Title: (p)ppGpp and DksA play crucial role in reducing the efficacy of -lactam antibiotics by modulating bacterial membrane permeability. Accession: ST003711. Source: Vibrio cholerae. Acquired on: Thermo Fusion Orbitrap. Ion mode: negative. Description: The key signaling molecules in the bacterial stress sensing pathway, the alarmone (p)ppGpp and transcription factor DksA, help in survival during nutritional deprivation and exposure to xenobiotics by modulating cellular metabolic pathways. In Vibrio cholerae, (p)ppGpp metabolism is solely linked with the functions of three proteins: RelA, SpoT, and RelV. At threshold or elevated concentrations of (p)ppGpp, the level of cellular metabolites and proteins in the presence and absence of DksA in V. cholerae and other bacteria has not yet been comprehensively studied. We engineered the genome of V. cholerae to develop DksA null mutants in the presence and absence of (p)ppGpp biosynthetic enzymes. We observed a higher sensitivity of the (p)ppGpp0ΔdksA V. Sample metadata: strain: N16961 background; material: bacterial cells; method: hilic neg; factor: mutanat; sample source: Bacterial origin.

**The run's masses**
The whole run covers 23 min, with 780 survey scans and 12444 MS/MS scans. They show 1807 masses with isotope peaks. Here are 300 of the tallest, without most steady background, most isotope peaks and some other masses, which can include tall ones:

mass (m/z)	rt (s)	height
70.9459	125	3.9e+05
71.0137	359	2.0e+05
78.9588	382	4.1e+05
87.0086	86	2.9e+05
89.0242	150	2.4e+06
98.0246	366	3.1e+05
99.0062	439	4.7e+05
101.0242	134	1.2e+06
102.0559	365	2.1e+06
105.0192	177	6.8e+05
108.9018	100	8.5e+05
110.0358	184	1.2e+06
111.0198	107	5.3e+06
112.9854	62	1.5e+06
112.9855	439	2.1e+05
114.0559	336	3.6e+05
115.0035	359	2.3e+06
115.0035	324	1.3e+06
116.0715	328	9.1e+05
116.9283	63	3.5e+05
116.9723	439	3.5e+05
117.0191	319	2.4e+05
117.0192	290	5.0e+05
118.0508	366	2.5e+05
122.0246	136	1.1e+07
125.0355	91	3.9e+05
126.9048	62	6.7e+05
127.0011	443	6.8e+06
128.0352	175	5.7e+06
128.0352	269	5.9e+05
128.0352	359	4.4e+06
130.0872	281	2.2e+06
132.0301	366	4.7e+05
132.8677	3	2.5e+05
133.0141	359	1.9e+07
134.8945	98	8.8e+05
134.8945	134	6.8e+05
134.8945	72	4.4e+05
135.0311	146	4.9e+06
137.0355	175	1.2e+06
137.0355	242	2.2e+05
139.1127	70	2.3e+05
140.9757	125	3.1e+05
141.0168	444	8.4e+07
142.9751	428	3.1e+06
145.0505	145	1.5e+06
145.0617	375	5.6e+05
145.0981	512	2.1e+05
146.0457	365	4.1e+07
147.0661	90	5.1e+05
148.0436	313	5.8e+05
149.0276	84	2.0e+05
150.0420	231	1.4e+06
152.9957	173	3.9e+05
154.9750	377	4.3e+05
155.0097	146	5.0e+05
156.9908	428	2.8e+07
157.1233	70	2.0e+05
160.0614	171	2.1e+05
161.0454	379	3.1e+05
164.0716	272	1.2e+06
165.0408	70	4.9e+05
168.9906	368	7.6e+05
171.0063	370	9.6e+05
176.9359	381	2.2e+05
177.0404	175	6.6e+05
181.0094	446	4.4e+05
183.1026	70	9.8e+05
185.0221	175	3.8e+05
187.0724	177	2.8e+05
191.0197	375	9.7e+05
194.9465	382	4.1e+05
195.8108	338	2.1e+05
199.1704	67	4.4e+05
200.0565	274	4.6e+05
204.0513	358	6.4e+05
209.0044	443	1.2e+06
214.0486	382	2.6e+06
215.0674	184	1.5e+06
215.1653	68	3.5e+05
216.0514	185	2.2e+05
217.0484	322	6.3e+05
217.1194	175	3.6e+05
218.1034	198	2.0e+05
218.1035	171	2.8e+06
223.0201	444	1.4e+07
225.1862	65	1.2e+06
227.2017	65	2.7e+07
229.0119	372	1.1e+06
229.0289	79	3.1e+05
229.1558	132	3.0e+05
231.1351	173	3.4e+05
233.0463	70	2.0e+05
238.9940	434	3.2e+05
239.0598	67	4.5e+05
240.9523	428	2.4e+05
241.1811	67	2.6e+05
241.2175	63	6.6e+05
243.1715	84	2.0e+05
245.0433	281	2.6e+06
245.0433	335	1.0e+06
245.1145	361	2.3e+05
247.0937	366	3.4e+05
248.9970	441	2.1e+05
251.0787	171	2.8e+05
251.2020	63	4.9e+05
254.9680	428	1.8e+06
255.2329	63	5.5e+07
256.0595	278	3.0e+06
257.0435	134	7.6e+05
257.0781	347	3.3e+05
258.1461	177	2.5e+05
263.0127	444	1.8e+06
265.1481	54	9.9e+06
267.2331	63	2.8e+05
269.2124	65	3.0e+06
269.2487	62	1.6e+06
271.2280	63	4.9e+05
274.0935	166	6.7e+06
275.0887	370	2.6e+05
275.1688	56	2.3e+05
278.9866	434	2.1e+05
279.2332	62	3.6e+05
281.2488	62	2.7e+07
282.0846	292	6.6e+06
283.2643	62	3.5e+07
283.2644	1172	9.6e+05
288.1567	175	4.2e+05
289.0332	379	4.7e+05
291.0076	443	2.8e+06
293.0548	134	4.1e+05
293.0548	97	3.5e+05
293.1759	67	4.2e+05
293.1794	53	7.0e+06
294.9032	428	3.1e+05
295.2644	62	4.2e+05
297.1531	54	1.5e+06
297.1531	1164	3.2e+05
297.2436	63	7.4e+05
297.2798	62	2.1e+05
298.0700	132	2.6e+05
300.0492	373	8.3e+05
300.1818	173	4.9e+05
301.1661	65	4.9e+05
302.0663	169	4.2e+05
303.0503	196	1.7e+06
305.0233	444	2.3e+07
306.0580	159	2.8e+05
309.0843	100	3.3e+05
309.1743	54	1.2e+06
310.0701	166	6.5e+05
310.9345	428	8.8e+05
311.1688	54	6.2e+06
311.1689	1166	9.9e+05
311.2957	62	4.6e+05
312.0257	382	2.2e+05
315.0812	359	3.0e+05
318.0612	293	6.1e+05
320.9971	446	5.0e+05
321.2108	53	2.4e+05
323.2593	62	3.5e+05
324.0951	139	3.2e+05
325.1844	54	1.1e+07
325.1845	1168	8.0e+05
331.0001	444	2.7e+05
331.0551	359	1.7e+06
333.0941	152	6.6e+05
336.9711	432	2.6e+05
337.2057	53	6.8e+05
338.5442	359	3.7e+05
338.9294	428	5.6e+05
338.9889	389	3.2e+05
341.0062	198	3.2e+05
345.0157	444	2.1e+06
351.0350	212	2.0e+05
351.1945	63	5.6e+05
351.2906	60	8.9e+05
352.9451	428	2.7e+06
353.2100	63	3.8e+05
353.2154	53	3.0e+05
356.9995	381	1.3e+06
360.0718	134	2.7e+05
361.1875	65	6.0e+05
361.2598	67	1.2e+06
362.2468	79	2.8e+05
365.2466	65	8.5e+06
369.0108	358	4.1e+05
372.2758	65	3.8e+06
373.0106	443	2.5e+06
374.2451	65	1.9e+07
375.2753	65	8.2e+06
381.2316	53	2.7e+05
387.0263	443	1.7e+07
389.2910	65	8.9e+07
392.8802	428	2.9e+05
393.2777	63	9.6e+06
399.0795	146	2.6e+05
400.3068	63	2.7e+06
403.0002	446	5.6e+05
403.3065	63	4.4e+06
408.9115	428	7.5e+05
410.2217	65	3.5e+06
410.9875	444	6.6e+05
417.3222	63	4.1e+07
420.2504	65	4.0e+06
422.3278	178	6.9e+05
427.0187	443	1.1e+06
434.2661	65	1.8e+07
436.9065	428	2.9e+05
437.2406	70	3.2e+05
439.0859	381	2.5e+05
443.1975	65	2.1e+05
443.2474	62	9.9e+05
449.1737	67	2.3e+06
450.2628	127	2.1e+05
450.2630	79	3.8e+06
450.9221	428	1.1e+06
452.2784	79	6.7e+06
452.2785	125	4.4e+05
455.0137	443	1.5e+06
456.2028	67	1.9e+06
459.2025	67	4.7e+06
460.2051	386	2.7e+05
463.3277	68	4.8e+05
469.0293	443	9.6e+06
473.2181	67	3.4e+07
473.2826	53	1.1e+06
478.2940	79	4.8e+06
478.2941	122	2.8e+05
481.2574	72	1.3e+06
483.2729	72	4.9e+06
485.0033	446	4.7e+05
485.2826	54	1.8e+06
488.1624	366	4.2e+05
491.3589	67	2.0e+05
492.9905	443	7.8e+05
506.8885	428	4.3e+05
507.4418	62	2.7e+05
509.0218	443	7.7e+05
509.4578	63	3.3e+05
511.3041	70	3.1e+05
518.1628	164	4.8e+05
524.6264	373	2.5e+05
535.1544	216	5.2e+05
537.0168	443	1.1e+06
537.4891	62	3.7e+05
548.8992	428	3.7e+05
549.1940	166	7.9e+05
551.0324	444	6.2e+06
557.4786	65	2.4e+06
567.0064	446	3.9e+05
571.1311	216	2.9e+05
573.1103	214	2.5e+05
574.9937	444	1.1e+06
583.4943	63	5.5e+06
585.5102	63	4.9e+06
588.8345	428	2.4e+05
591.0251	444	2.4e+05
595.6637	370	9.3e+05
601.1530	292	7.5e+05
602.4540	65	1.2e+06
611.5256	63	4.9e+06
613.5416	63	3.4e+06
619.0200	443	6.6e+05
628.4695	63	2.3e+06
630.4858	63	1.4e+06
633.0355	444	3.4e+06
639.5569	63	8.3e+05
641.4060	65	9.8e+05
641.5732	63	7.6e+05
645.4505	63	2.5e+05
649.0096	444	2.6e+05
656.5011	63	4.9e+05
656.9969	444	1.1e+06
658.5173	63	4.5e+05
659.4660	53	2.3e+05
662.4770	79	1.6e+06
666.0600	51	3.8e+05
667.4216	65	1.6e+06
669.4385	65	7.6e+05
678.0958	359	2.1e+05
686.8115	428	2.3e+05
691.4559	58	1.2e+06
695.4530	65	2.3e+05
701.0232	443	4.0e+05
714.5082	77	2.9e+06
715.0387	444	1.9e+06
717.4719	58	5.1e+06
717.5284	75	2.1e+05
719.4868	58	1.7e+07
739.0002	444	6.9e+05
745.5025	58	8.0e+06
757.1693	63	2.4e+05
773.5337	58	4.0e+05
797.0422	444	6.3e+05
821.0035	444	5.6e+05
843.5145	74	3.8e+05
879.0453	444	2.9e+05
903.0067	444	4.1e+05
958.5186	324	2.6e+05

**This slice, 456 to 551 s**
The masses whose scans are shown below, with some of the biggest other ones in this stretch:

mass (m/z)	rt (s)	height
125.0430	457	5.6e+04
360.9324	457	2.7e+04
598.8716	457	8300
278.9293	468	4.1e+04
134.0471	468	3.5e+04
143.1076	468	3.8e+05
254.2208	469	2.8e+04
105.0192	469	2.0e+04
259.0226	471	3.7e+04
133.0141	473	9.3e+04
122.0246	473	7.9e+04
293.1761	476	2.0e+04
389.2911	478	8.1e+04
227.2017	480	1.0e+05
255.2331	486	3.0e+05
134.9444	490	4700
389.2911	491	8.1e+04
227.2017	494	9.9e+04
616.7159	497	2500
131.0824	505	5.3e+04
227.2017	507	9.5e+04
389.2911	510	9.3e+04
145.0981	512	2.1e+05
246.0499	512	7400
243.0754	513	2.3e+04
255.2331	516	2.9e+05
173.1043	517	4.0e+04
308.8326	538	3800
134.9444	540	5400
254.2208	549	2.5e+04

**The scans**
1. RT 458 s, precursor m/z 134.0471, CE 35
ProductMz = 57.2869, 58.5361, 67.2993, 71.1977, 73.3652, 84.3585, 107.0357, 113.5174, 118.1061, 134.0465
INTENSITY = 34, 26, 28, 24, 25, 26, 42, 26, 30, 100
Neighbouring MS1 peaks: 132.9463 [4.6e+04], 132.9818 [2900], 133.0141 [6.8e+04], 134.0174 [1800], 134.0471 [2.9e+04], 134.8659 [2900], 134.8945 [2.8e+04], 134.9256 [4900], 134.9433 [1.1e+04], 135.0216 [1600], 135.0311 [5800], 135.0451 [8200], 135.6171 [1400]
Ion formula C5H4N5-; adduct and structure open. This scan alone may not settle the call. Much of the strong signal is not assigned to this ion.

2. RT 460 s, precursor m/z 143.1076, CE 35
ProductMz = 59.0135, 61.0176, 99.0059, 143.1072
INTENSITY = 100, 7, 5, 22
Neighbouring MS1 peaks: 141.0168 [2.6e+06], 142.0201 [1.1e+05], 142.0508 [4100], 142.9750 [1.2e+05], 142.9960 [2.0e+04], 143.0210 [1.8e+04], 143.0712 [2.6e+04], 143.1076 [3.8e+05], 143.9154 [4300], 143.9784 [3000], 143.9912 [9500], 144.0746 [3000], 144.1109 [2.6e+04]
Ion C8H15O2-, likely [M-H]- of C8H16O2; structure open. This scan alone may not settle the call. (p = 0.74).
Candidates for C8H16O2 [M-H]-, with the chance of each:
0.27 octanoate, CCCCCCCC(=O)O
0.03 Hexyl acetate, CCCCCCOC(C)=O
0.70 none of these
Peaks:
59.0135 C2H3O2- loss of C6H12
143.1072 precursor

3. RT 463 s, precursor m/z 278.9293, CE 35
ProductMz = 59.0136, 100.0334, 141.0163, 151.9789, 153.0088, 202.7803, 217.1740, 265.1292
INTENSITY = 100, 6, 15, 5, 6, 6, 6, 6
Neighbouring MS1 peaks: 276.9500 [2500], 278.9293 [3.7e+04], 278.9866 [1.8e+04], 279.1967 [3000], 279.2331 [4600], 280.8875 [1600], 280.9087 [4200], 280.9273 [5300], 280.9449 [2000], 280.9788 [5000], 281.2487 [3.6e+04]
Likely salt cluster ion: C4H6O8ClNaK-. This scan alone may not settle the call. (p = 0.95)

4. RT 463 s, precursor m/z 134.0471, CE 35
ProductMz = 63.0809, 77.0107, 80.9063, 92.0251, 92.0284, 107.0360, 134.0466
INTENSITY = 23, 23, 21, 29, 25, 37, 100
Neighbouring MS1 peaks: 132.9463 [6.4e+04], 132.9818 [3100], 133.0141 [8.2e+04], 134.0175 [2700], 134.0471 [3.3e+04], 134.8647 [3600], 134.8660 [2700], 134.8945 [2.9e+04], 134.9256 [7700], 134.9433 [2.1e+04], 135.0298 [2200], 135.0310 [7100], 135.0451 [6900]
Ion formula C5H4N5-; adduct and structure open.

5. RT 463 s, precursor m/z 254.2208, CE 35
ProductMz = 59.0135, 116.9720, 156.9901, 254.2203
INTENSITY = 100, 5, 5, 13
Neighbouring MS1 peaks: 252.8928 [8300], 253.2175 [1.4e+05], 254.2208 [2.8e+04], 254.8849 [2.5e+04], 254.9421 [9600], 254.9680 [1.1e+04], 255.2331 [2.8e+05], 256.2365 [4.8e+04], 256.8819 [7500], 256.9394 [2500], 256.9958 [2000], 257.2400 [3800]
Ion formula probably C16H29O2-. What was isolated is the M+1 isotope of that ion. (p = 0.86) The spectrum may be mixed.

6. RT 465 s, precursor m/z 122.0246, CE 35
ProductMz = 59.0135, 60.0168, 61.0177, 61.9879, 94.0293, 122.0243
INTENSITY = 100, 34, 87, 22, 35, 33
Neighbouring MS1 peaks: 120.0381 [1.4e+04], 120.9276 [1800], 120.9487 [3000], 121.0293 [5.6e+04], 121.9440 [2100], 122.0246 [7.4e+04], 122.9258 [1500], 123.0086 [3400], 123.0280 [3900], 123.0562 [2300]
Ion formula probably C6H4NO2-.

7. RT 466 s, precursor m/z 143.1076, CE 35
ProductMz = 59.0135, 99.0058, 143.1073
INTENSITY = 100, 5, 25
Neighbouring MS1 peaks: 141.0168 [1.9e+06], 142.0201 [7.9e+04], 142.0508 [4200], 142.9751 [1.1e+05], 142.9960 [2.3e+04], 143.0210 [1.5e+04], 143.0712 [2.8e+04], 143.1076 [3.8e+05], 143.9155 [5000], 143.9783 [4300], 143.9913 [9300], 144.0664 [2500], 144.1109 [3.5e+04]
Ion C8H15O2-, likely [M-H]- of C8H16O2; structure open. This scan alone may not settle the call. (p = 0.74).
Candidates for C8H16O2 [M-H]-, with the chance of each:
0.27 octanoate, CCCCCCCC(=O)O
0.03 Hexyl acetate, CCCCCCOC(C)=O
0.70 none of these
Peaks:
59.0135 C2H3O2- loss of C6H12
143.1073 precursor

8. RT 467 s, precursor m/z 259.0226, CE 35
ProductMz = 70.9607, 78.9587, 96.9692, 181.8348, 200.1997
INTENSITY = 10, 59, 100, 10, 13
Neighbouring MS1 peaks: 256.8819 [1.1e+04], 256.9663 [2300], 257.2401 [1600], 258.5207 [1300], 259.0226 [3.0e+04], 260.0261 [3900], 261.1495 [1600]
Ion C6H12O9P-, likely [M-H]- of C6H13O9P; structure open. (p = 0.98). Class: Organooxygen compounds.
Candidates for C6H13O9P [M-H]-, with the chance of each:
0.23 Glucose 6-phosphate, O=P(O)(O)OCC1OC(O)C(O)C(O)C1O
0.77 none of these
Peaks:
78.9587 O3P- loss of C6H12O6
96.9692 H2O4P- loss of C6H10O5

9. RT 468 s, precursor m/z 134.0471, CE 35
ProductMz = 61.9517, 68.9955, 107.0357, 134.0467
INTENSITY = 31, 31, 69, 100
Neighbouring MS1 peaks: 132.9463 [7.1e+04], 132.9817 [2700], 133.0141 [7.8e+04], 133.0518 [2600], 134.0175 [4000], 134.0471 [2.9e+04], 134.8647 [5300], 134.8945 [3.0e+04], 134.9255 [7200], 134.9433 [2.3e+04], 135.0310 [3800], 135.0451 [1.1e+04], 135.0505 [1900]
Ion formula C5H4N5-; adduct and structure open. (p = 1.00).
Peaks:
107.0357 C4H3N4- loss of HCN
134.0467 precursor

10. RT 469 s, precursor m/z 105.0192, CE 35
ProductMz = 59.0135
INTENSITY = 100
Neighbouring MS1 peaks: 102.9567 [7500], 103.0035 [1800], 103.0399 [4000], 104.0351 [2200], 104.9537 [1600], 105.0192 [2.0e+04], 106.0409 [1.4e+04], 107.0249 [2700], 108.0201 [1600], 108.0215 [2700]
Ion formula C3H5O4-; adduct and structure open. (p = 1.00).
Peaks:
59.0135 C2H3O2- loss of CH2O2

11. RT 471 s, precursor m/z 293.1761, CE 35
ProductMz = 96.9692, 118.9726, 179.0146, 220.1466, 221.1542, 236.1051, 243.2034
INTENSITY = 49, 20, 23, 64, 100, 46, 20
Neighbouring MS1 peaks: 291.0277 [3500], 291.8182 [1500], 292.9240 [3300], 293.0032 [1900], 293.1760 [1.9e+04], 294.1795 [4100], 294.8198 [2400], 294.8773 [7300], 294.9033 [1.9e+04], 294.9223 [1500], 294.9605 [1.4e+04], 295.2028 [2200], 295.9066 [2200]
Ion formula C17H25O4-; adduct and structure open. (p = 1.00).
Peaks:
220.1466 C14H20O2-•
221.1542 C14H21O2- loss of C3H4O2
236.1051 C13H16O4-•

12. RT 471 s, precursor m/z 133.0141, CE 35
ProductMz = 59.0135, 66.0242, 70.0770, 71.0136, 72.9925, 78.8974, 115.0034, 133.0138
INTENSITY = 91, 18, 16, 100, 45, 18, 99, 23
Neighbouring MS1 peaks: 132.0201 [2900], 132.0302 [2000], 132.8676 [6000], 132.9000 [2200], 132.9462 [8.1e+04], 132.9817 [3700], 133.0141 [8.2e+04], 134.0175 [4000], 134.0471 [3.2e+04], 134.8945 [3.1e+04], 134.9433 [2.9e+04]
Ion formula C4H5O5-; adduct and structure open. (p = 1.00).
Peaks:
59.0135 C2H3O2- loss of C2H2O3
71.0136 C3H3O2- loss of CH2O3
72.9925 C2HO3- loss of C2H4O2
115.0034 C4H3O4- loss of H2O
133.0138 precursor

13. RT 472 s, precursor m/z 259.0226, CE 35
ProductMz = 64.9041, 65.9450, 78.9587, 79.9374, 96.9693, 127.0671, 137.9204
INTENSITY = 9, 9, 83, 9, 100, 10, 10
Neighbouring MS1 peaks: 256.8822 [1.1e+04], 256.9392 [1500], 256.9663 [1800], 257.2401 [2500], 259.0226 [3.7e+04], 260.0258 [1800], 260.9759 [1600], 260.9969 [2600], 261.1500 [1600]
Ion C6H12O9P-, likely [M-H]- of C6H13O9P; structure open. (p = 0.99). Class: Organooxygen compounds.
Candidates for C6H13O9P [M-H]-, with the chance of each:
0.43 Glucose 6-phosphate, O=CC(O)C(O)C(O)C(O)COP(=O)(O)O
0.09 fructose 1-phosphate, O=C(COP(=O)(O)O)C(O)C(O)C(O)CO
0.48 none of these
Peaks:
78.9587 O3P- loss of C6H12O6
96.9693 H2O4P- loss of C6H10O5

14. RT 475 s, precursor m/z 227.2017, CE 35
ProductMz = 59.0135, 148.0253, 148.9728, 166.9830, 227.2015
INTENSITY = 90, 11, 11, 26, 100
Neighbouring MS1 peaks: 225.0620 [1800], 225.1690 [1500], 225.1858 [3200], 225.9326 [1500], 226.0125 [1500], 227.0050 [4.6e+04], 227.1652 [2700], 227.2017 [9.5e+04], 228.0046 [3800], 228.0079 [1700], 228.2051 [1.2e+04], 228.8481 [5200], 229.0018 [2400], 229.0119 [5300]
Ion C14H27O2-, likely [M-H]- of C14H28O2; structure open. (p = 0.94). Class: Fatty Acyls.
Candidates for C14H28O2 [M-H]-, with the chance of each:
0.11 Dodecyl acetate, CCCCCCCCCCCCOC(C)=O
0.10 Myristic acid, CCCCCCCCCCCCCC(=O)O
0.79 none of these
Peaks:
59.0135 C2H3O2- loss of C12H24
227.2015 precursor

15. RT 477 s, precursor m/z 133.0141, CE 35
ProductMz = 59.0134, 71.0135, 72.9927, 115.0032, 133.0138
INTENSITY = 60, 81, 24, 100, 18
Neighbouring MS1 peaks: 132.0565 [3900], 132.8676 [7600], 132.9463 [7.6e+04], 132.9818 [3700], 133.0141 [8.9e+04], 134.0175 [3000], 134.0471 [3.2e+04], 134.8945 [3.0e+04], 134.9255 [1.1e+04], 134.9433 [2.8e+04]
Ion formula C4H5O5-; adduct and structure open. (p = 1.00).
Peaks:
59.0134 C2H3O2- loss of C2H2O3
71.0135 C3H3O2- loss of CH2O3
72.9927 C2HO3- loss of C2H4O2
115.0032 C4H3O4- loss of H2O
133.0138 precursor

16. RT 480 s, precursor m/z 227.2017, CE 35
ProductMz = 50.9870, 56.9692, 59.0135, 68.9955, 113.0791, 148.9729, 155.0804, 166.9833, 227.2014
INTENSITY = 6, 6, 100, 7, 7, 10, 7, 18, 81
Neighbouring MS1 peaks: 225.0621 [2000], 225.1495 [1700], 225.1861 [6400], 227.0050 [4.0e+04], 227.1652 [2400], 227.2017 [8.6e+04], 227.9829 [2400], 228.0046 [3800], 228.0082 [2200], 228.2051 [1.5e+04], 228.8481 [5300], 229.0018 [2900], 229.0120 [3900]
Ion C14H27O2-, likely [M-H]- of C14H28O2; structure open. (p = 0.92). Class: Fatty Acyls.
Candidates for C14H28O2 [M-H]-, with the chance of each:
0.11 Dodecyl acetate, CCCCCCCCCCCCOC(C)=O
0.10 Myristic acid, CCCCCCCCCCCCCC(=O)O
0.79 none of these
Peaks:
59.0135 C2H3O2- loss of C12H24
227.2014 precursor

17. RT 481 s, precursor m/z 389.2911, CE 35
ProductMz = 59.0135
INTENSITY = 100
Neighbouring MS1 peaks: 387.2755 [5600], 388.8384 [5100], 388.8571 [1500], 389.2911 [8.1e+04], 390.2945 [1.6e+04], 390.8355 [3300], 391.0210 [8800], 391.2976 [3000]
Ion formula C21H41O6-; adduct and structure open. (p = 0.91).
Peaks:
59.0135 C2H3O2-

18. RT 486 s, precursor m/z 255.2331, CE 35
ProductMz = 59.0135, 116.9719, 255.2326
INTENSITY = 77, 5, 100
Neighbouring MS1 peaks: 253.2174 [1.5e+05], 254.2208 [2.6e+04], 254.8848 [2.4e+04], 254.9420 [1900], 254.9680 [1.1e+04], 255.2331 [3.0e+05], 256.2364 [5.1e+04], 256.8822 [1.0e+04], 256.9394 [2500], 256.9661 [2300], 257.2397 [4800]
Ion formula C16H31O2-; adduct and structure open. (p = 0.95).
Candidates for C16H32O2 [M-H]-, with the chance of each:
0.08 tetradecan-2-yl acetate, CCCCCCCCCCCCC(C)OC(C)=O
0.06 Tetradecyl acetate, CCCCCCCCCCCCCCOC(C)=O
0.05 tetradecan-7-yl acetate, CCCCCCCC(CCCCCC)OC(C)=O
0.04 tetradecan-6-yl acetate, CCCCCCCCC(CCCCC)OC(C)=O
0.77 none of these
Peaks:
59.0135 C2H3O2- loss of C14H28
255.2326 precursor

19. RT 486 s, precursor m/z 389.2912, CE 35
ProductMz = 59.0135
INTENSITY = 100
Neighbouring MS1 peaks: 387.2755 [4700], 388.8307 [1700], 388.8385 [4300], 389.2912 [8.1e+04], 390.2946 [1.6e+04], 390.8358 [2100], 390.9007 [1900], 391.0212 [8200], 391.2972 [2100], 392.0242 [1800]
Ion formula C21H41O6-; adduct and structure open. (p = 0.90).
Peaks:
59.0135 C2H3O2-

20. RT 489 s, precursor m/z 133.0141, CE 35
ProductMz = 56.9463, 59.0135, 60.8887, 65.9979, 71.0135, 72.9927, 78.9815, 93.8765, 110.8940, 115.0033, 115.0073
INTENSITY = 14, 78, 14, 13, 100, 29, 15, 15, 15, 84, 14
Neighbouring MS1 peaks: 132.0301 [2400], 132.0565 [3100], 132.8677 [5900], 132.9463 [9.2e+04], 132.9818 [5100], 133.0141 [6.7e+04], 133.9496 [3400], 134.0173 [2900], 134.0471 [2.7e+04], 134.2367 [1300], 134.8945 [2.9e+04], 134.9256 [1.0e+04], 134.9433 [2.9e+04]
Ion formula C4H5O5-; adduct and structure open. (p = 1.00).
Peaks:
59.0135 C2H3O2- loss of C2H2O3
71.0135 C3H3O2- loss of CH2O3
72.9927 C2HO3- loss of C2H4O2
115.0033 C4H3O4- loss of H2O

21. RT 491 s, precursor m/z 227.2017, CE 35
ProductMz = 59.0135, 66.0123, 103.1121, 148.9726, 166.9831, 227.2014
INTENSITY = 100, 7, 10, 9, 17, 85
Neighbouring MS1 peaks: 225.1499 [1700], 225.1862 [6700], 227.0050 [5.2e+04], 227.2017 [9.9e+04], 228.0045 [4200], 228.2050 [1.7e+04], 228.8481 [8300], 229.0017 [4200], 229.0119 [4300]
Ion C14H27O2-, likely [M-H]- of C14H28O2; structure open. (p = 0.94). Class: Fatty Acyls.
Candidates for C14H28O2 [M-H]-, with the chance of each:
0.11 Dodecyl acetate, CCCCCCCCCCCCOC(C)=O
0.10 Myristic acid, CCCCCCCCCCCCCC(=O)O
0.79 none of these
Peaks:
59.0135 C2H3O2- loss of C12H24
103.1121 C6H15O- loss of C8H12O
227.2014 precursor

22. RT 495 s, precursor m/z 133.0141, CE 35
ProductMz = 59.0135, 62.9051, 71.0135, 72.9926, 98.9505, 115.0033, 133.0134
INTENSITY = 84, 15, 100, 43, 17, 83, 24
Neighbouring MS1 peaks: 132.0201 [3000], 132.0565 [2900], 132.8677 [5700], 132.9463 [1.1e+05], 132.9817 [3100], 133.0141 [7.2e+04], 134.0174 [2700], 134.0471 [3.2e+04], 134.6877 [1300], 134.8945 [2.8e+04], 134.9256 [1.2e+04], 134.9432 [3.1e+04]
Ion formula C4H5O5-; adduct and structure open. (p = 1.00).
Peaks:
59.0135 C2H3O2- loss of C2H2O3
71.0135 C3H3O2- loss of CH2O3
72.9926 C2HO3- loss of C2H4O2
115.0033 C4H3O4- loss of H2O
133.0134 precursor

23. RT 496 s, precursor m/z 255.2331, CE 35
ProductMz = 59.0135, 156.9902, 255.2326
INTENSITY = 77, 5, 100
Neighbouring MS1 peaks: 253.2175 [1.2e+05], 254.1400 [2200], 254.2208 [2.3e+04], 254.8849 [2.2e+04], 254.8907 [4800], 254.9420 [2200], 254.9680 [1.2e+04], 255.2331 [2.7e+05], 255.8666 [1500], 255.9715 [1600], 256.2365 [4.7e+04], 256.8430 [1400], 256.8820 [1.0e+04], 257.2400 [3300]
Ion C16H31O2-, likely [M-H]- of C16H32O2; structure open. (p = 0.90).
Candidates for C16H32O2 [M-H]-, with the chance of each:
0.15 Tetradecyl acetate, CCCCCCCCCCCCCCOC(C)=O
0.06 tetradecan-2-yl acetate, CCCCCCCCCCCCC(C)OC(C)=O
0.05 tetradecan-7-yl acetate, CCCCCCCC(CCCCCC)OC(C)=O
0.04 tetradecan-6-yl acetate, CCCCCCCCC(CCCCC)OC(C)=O
0.70 none of these
Peaks:
59.0135 C2H3O2- loss of C14H28
255.2326 precursor

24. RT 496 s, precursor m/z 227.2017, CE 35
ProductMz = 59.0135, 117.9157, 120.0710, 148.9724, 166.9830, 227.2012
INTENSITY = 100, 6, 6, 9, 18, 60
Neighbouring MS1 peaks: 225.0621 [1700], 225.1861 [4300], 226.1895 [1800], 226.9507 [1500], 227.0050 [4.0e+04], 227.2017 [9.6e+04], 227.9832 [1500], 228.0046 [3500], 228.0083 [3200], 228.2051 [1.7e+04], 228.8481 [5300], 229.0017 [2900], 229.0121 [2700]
Ion C14H27O2-, likely [M-H]- of C14H28O2; structure open. (p = 0.94). Class: Fatty Acyls.
Candidates for C14H28O2 [M-H]-, with the chance of each:
0.11 Dodecyl acetate, CCCCCCCCCCCCOC(C)=O
0.10 Myristic acid, CCCCCCCCCCCCCC(=O)O
0.79 none of these
Peaks:
59.0135 C2H3O2- loss of C12H24
227.2012 precursor

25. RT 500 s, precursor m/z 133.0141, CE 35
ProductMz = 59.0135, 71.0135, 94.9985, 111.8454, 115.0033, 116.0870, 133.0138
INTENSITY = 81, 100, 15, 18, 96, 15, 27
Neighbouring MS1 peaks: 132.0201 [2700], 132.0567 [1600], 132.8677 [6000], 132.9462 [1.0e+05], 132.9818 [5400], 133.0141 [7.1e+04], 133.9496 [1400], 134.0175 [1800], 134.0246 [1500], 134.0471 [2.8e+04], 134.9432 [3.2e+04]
Ion formula C4H5O5-; adduct and structure open. (p = 1.00).
Peaks:
59.0135 C2H3O2- loss of C2H2O3
71.0135 C3H3O2- loss of CH2O3
115.0033 C4H3O4- loss of H2O
133.0138 precursor

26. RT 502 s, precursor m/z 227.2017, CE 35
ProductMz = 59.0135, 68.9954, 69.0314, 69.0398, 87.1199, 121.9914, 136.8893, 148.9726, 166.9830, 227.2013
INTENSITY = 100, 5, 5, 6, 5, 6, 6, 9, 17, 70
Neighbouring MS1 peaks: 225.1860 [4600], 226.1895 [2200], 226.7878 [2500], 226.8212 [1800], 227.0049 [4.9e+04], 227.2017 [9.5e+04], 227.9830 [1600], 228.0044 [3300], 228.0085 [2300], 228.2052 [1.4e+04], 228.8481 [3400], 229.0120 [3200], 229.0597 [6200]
Ion C14H27O2-, likely [M-H]- of C14H28O2; structure open. (p = 0.92). Class: Fatty Acyls.
Candidates for C14H28O2 [M-H]-, with the chance of each:
0.11 Dodecyl acetate, CCCCCCCCCCCCOC(C)=O
0.10 Myristic acid, CCCCCCCCCCCCCC(=O)O
0.79 none of these
Peaks:
59.0135 C2H3O2- loss of C12H24
227.2013 precursor

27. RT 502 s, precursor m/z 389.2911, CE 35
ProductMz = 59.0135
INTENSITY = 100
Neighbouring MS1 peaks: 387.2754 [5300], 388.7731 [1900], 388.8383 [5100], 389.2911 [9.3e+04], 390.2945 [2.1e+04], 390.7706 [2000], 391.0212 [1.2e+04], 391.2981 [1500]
Ion formula C21H41O6-; adduct and structure open. (p = 0.92).
Peaks:
59.0135 C2H3O2-

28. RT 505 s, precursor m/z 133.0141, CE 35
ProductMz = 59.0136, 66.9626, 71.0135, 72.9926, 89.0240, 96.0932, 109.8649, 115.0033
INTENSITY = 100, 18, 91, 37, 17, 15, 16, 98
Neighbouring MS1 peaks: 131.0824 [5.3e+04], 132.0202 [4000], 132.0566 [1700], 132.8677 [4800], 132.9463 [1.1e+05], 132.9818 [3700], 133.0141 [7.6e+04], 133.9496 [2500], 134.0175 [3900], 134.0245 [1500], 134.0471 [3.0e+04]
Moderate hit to Malic acid, OC(=O)CC(O)C(=O)O; C4H6O5 as [M-H]-. The formula is firmer than the structure. Belongs to Organic acids and derivatives > Hydroxy acids and derivatives.
Peaks:
59.0136 C2H3O2- loss of C2H2O3
71.0135 C3H3O2- loss of CH2O3
72.9926 C2HO3- loss of C2H4O2
89.0240 C3H5O3- loss of CO2
115.0033 C4H3O4- loss of H2O

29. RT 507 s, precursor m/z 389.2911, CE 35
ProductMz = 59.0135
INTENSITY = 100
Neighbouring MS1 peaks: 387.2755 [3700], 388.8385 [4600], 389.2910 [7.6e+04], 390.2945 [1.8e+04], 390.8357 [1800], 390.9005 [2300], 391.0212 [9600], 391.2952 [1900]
Ion formula C21H41O6-; adduct and structure open. (p = 0.94).
Peaks:
59.0135 C2H3O2-

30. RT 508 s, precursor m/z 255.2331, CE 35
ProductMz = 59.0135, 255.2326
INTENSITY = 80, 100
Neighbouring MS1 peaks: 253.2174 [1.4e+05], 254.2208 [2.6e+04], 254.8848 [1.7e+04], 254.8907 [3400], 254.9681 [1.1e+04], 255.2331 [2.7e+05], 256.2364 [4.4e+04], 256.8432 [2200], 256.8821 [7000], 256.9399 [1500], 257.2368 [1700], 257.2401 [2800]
Ion C16H31O2-, likely [M-H]- of C16H32O2; structure open. (p = 0.94). Class: Fatty Acyls.
Peaks:
59.0135 C2H3O2- loss of C14H28
255.2326 precursor

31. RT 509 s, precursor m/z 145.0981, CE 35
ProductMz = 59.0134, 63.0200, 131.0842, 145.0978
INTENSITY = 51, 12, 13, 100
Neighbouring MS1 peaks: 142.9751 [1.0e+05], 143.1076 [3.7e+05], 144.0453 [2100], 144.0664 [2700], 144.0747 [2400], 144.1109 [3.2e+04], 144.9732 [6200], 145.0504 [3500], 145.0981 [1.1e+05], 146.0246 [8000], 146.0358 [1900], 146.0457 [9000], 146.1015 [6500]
Ion C6H13N2O2-, likely [M-H]- of C6H14N2O2; structure open. (p = 0.92).
Peaks:
59.0134 C2H3O2- loss of C4H10N2
145.0978 precursor

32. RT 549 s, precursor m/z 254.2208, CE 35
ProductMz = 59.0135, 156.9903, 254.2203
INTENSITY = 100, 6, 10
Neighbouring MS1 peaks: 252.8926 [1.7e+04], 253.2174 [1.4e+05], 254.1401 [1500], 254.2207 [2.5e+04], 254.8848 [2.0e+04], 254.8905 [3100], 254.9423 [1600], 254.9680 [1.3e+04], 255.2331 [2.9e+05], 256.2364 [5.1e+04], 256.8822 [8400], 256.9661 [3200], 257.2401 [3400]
Ion formula probably C16H29O2-. What was isolated is the M+1 isotope of that ion. (p = 0.87) The spectrum may be mixed.

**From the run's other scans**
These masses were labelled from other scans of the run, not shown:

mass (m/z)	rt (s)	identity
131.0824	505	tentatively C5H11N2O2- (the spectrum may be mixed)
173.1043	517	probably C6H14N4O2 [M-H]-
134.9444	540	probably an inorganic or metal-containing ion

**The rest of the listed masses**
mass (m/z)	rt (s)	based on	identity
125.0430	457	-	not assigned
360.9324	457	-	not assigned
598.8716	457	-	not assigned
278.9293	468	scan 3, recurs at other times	probably a salt cluster ion (perhaps background, or a peak's tail)
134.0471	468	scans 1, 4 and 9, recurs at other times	probably C5H4N5- (the spectrum may be mixed) (perhaps background, or a peak's tail)
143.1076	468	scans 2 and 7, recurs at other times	probably C8H16O2 [M-H]- (perhaps background, or a peak's tail)
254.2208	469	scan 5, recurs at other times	perhaps an isotope peak of C16H29O2- (perhaps background, or a peak's tail)
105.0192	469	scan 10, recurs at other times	C3H5O4- (perhaps background, or a peak's tail)
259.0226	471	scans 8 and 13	probably C6H13O9P [M-H]-
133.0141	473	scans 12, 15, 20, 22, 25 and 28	tentatively Malic acid or an isomer, C4H6O5 [M-H]-
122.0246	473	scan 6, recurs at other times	tentatively C6H4NO2- (perhaps background, or a peak's tail)
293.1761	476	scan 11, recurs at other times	C17H25O4- (perhaps background, or a peak's tail)
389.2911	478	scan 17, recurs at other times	C21H41O6- (perhaps background, or a peak's tail)
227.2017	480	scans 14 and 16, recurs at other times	probably C14H28O2 [M-H]- (perhaps background, or a peak's tail)
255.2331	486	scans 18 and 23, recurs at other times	probably C16H32O2 [M-H]- (perhaps background, or a peak's tail)
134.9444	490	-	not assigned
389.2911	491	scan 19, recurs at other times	C21H41O6- (perhaps background, or a peak's tail)
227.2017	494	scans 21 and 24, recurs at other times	probably C14H28O2 [M-H]- (perhaps background, or a peak's tail)
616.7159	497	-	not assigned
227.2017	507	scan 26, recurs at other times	probably C14H28O2 [M-H]- (perhaps background, or a peak's tail)
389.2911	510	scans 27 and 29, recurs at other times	C21H41O6- (perhaps background, or a peak's tail)
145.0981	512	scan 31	probably C6H14N2O2 [M-H]-
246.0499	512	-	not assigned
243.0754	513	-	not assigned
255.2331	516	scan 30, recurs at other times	probably C16H32O2 [M-H]- (perhaps background, or a peak's tail)
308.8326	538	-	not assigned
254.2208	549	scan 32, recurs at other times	perhaps an isotope peak of C16H29O2- (perhaps background, or a peak's tail)